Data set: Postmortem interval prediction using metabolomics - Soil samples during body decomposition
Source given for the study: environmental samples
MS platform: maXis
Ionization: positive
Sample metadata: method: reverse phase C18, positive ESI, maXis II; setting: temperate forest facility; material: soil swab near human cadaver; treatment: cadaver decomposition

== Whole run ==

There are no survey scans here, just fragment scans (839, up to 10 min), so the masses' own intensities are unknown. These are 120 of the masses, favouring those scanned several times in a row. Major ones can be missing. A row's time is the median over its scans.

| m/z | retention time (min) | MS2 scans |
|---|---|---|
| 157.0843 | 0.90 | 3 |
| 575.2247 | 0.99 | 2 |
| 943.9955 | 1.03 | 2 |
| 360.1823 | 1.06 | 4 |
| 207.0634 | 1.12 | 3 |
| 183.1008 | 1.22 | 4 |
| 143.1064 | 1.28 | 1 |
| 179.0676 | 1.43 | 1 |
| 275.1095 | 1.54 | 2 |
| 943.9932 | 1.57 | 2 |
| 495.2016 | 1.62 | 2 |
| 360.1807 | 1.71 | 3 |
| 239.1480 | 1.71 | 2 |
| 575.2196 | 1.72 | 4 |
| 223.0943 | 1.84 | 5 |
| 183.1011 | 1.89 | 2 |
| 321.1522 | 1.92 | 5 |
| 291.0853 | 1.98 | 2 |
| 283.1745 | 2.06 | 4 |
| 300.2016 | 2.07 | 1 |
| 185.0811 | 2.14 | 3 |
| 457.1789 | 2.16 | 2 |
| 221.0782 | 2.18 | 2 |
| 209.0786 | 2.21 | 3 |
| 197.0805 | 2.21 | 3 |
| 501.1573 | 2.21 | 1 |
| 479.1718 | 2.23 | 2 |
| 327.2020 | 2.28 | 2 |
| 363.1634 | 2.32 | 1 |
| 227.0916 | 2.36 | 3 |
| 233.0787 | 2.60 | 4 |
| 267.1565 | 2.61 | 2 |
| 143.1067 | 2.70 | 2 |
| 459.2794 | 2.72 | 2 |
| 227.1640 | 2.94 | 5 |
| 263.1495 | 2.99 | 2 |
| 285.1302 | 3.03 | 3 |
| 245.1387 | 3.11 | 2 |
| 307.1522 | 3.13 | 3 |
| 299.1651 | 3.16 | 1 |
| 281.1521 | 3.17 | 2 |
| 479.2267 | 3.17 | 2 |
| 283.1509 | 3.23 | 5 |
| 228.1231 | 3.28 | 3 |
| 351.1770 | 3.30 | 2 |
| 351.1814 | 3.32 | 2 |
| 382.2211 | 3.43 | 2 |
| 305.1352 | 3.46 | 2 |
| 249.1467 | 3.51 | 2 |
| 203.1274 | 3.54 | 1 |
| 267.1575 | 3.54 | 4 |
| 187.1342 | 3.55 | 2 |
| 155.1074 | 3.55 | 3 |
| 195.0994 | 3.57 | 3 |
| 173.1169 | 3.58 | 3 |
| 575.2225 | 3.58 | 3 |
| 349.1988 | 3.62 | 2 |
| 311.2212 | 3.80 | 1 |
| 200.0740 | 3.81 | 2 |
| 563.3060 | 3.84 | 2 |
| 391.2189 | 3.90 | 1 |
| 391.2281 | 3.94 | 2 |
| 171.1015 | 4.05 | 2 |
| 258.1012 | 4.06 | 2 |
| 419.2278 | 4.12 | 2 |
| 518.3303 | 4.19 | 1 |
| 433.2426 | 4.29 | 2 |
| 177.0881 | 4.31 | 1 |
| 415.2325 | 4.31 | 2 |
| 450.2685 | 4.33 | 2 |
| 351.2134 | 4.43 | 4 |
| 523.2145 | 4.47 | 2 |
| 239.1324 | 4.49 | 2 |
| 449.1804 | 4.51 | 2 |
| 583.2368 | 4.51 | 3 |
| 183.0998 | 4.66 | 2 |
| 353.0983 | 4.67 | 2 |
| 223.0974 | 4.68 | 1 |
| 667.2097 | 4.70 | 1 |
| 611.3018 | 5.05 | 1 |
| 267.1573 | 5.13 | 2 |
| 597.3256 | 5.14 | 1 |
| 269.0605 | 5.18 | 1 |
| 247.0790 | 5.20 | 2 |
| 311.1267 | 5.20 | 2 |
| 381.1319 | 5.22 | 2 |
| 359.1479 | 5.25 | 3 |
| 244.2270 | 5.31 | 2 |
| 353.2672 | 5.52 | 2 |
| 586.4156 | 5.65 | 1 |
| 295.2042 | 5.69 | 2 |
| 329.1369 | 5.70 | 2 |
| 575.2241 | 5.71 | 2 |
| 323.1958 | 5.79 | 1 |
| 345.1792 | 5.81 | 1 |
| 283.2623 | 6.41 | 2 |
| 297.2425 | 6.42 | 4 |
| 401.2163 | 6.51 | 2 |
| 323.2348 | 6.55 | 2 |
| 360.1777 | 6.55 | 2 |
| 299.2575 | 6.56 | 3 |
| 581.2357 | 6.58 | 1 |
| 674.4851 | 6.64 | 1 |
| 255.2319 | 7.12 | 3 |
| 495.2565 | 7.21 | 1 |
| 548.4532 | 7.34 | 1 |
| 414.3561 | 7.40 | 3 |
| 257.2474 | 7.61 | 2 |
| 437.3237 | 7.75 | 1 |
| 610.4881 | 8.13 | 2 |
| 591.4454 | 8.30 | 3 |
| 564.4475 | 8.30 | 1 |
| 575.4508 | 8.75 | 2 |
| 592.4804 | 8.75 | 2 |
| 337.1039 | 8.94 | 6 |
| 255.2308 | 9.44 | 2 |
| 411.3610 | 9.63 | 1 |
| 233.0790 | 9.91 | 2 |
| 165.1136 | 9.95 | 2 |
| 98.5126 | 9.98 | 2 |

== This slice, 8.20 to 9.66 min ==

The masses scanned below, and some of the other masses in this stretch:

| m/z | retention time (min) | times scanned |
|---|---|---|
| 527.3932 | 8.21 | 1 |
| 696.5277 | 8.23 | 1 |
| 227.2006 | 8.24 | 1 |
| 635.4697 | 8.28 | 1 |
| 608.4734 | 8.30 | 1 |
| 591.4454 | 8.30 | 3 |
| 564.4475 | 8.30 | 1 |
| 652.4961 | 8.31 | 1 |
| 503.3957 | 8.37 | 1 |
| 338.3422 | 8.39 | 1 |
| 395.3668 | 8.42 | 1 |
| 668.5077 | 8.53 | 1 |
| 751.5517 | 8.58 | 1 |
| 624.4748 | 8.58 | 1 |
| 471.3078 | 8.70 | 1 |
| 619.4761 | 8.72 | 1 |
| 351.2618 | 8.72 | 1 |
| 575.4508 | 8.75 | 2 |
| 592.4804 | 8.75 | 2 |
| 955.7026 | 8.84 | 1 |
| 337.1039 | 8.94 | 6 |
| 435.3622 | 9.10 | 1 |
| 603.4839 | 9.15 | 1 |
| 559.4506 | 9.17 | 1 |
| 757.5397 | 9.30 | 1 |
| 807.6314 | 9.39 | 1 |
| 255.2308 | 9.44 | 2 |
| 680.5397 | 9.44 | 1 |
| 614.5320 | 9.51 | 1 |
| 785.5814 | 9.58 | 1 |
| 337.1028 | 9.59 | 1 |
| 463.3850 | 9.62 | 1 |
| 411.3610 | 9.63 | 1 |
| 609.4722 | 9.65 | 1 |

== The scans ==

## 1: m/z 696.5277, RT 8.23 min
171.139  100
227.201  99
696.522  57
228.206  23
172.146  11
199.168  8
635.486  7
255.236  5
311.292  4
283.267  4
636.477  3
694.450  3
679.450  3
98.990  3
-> Tentatively CCCCCCCCCCCC(=O)OCCOCCOCCOCCOCCOCCOCCOCCOC(=O)CCCCCCC or a related isomer (C36H70O11, [M+NH4]+). Estimated probability 0.53. Likely class: Fatty Acyls.
Peaks: 696.522 C36H74NO11+ precursor; 311.292 C20H39O2+; 227.201 C14H27O2+; 199.168 C12H23O2+; 171.139 C10H19O2+

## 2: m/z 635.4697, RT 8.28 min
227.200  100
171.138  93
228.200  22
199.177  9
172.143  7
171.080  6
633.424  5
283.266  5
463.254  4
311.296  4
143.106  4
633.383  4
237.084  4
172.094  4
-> Tentatively CCCCCCCCCCCC(=O)OCCOCCOCCOCCOCCOCCOCCOC(=O)CCCCCCC or a related isomer (C34H66O10, [M+H]+). Estimated probability 0.65.
Peaks: 311.296 C20H39O2+; 283.266 C18H35O2+; 227.200 C14H27O2+; 171.138 C10H19O2+; 171.080 C12H11O+

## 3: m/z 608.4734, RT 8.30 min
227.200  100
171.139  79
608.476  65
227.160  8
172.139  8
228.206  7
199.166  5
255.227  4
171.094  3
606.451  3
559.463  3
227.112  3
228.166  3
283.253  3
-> Likely CCCCCCCCCCCC(=O)OCCOCCOCCOCCOCCOCCOC(=O)CCCCCCC or a close isomer (C32H62O9, [M+NH4]+). Estimated probability 0.73. Likely class: Glycerolipids.
Peaks: 608.476 C32H66NO9+ precursor; 227.200 C14H27O2+; 171.139 C10H19O2+

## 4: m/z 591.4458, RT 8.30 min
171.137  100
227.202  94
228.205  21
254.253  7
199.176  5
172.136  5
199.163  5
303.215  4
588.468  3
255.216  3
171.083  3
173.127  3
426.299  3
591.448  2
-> Elutes with scan 3, and the two masses fit one molecule, C32H62O9, as [M+NH4]+ there and [M+H]+ here. That would make the ion C32H63O9+.
Peaks: 591.448 C32H63O9+ precursor; 227.202 C14H27O2+; 171.137 C10H19O2+

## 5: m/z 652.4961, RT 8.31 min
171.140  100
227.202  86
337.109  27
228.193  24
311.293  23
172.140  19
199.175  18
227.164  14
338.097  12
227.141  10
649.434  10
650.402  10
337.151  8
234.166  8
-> Comes out with scan 2, and together they fit one molecule, C34H66O10, as [M+H]+ there and [M+NH4]+ here. So this ion is probably C34H70NO10+.

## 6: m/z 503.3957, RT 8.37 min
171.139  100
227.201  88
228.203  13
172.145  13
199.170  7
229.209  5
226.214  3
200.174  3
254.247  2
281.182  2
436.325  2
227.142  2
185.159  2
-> Tentatively CCCCCCCCCCCC(=O)OCCOCCOCCOCCOC(=O)CCCCCCC or a related isomer (C28H54O7, [M+H]+). Estimated probability 0.66.
Peaks: 227.201 C14H27O2+; 199.170 C12H23O2+; 171.139 C10H19O2+

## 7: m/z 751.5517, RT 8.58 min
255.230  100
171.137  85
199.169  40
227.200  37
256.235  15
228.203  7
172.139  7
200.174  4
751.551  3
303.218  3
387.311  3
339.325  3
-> Ion formula probably C40H79O12+. Estimated probability 0.50.
Structure candidates for C40H78O12 [M+H]+, most likely first: CCCCCCCCCCCCCC(=O)OCCOCCOCCOCCOCCOCCOCCOCCOCCOC(=O)CCCCCCC (in silico): 0.23; not listed: 0.77
Peaks: 751.551 C40H79O12+ precursor; 255.230 C16H31O2+; 227.200 C14H27O2+; 199.169 C12H23O2+; 171.137 C10H19O2+

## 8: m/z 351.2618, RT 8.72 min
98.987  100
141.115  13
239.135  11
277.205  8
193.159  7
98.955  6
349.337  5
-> Ion formula probably C18H40O4P+. This scan alone may not settle the call. Much of the strong signal is not assigned to this ion.

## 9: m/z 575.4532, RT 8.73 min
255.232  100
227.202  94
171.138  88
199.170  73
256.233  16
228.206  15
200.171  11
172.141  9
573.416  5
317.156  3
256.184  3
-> Tentatively CCCCCCCCCCCC(=O)OCCOCCOCCOCCOCCOC(=O)CCCCCCCCC or a related isomer (C32H62O8, [M+H]+). Estimated probability 0.69. Likely class: Glycerolipids.
Peaks: 255.232 C16H31O2+; 227.202 C14H27O2+; 199.170 C12H23O2+; 171.138 C10H19O2+

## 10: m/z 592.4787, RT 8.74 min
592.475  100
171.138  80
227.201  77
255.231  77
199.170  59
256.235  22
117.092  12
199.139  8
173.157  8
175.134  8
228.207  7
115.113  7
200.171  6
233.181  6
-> Appears at about the same time as scan 9, and the two masses fit one molecule, C32H62O8, as [M+H]+ there and [M+NH4]+ here. So this ion is probably C32H66NO8+.
Structure candidates for C32H62O8 [M+NH4]+, most likely first: CCCCCCCCCCCCCC(=O)OCCOCCOCCOCCOCCOC(=O)CCCCCCC (in silico): 0.16; CCCCCCCCCCCC(=O)OCCOCCOCCOCCOCCOC(=O)CCCCCCCCC: 0.03; not listed: 0.81
Peaks: 592.475 C32H66NO8+ precursor; 255.231 C16H31O2+; 227.201 C14H27O2+; 199.170 C12H23O2+; 175.134 C9H19O3+; 171.138 C10H19O2+; 117.092 C6H13O2+; 115.113 C7H15O+

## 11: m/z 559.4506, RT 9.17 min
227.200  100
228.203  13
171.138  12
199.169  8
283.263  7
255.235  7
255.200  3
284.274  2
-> Ion formula probably C32H63O7+. Estimated probability 0.51.
Structure candidates for C32H62O7 [M+H]+, most likely first: CCCCCCCCCCCC(=O)OCCOCCOCCOCCOC(=O)CCCCCCCCCCC: 0.43; not listed: 0.57
Peaks: 283.263 C18H35O2+; 255.235 C16H31O2+; 227.200 C14H27O2+; 199.169 C12H23O2+; 171.138 C10H19O2+

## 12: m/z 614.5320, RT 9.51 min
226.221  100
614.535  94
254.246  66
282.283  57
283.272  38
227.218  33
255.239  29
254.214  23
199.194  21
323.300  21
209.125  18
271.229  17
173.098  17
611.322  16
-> Ion formula probably C36H72NO6+. Much of the strong signal is not assigned to this ion.

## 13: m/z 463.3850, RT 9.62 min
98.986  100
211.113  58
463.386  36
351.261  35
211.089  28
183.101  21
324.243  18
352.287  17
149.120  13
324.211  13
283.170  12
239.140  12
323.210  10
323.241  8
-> Ion formula probably C26H56O4P+. This scan alone may not settle the call.

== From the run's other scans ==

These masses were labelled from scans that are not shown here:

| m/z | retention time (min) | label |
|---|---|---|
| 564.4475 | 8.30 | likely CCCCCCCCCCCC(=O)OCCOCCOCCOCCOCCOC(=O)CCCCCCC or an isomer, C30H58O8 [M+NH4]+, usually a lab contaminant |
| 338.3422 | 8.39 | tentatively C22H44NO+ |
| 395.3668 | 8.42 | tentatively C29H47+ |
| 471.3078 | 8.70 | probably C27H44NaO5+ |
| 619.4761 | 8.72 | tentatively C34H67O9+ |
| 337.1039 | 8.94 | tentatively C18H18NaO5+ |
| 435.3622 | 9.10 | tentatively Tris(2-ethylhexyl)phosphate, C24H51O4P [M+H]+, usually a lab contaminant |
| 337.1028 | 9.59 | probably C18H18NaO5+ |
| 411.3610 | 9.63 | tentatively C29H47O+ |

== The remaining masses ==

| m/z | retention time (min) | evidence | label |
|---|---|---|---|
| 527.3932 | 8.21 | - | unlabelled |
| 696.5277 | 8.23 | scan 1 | tentatively CCCCCCCCCCCC(=O)OCCOCCOCCOCCOCCOCCOCCOCCOC(=O)CCCCCCC or an isomer, C36H70O11 [M+NH4]+, usually a lab contaminant |
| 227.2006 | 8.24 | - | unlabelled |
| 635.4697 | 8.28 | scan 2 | tentatively CCCCCCCCCCCC(=O)OCCOCCOCCOCCOCCOCCOCCOC(=O)CCCCCCC or an isomer, C34H66O10 [M+H]+, usually a lab contaminant |
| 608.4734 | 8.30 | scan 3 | likely CCCCCCCCCCCC(=O)OCCOCCOCCOCCOCCOCCOC(=O)CCCCCCC or an isomer, C32H62O9 [M+NH4]+, usually a lab contaminant |
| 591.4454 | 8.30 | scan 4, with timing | probably [M+H]+ of the molecule that gives 608.4734 (C32H62O9), usually a lab contaminant |
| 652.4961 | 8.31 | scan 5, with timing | probably [M+NH4]+ of the molecule that gives 635.4697 (C34H66O10), usually a lab contaminant |
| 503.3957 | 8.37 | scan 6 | tentatively CCCCCCCCCCCC(=O)OCCOCCOCCOCCOC(=O)CCCCCCC or an isomer, C28H54O7 [M+H]+, usually a lab contaminant |
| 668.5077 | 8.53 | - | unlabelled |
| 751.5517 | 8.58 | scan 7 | tentatively C40H79O12+ |
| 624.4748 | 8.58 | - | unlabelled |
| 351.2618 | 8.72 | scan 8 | tentatively C18H40O4P+ (the spectrum may be mixed) |
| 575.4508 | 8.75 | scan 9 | tentatively CCCCCCCCCCCC(=O)OCCOCCOCCOCCOCCOC(=O)CCCCCCCCC or an isomer, C32H62O8 [M+H]+, usually a lab contaminant |
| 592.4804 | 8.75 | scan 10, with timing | probably [M+NH4]+ of the molecule that gives 575.4508 (C32H62O8), usually a lab contaminant |
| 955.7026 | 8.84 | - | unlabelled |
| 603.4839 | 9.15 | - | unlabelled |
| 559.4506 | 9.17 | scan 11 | tentatively C32H63O7+ |
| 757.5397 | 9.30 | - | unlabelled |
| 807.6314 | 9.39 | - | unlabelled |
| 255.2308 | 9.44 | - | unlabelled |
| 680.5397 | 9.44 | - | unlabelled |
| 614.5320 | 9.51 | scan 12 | tentatively C36H72NO6+ (the spectrum may be mixed) |
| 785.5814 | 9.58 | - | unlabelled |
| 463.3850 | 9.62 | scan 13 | tentatively C26H56O4P+ |
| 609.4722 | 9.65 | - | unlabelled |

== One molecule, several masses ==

- At 8.28 min, 2 masses probably come from one molecule, tentatively CCCCCCCCCCCC(=O)OCCOCCOCCOCCOCCOCCOCCOC(=O)CCCCCCC or an isomer (C34H66O10), usually a lab contaminant: 635.4697 [M+H]+ and 652.4961 [M+NH4]+.
- At 8.30 min, 2 masses probably come from one molecule, likely CCCCCCCCCCCC(=O)OCCOCCOCCOCCOCCOCCOC(=O)CCCCCCC or an isomer (C32H62O9), usually a lab contaminant: 608.4734 [M+NH4]+ and 591.4454 [M+H]+.
- At 8.75 min, 2 masses probably come from one molecule, tentatively CCCCCCCCCCCC(=O)OCCOCCOCCOCCOCCOC(=O)CCCCCCCCC or an isomer (C32H62O8), usually a lab contaminant: 575.4508 [M+H]+ and 592.4804 [M+NH4]+.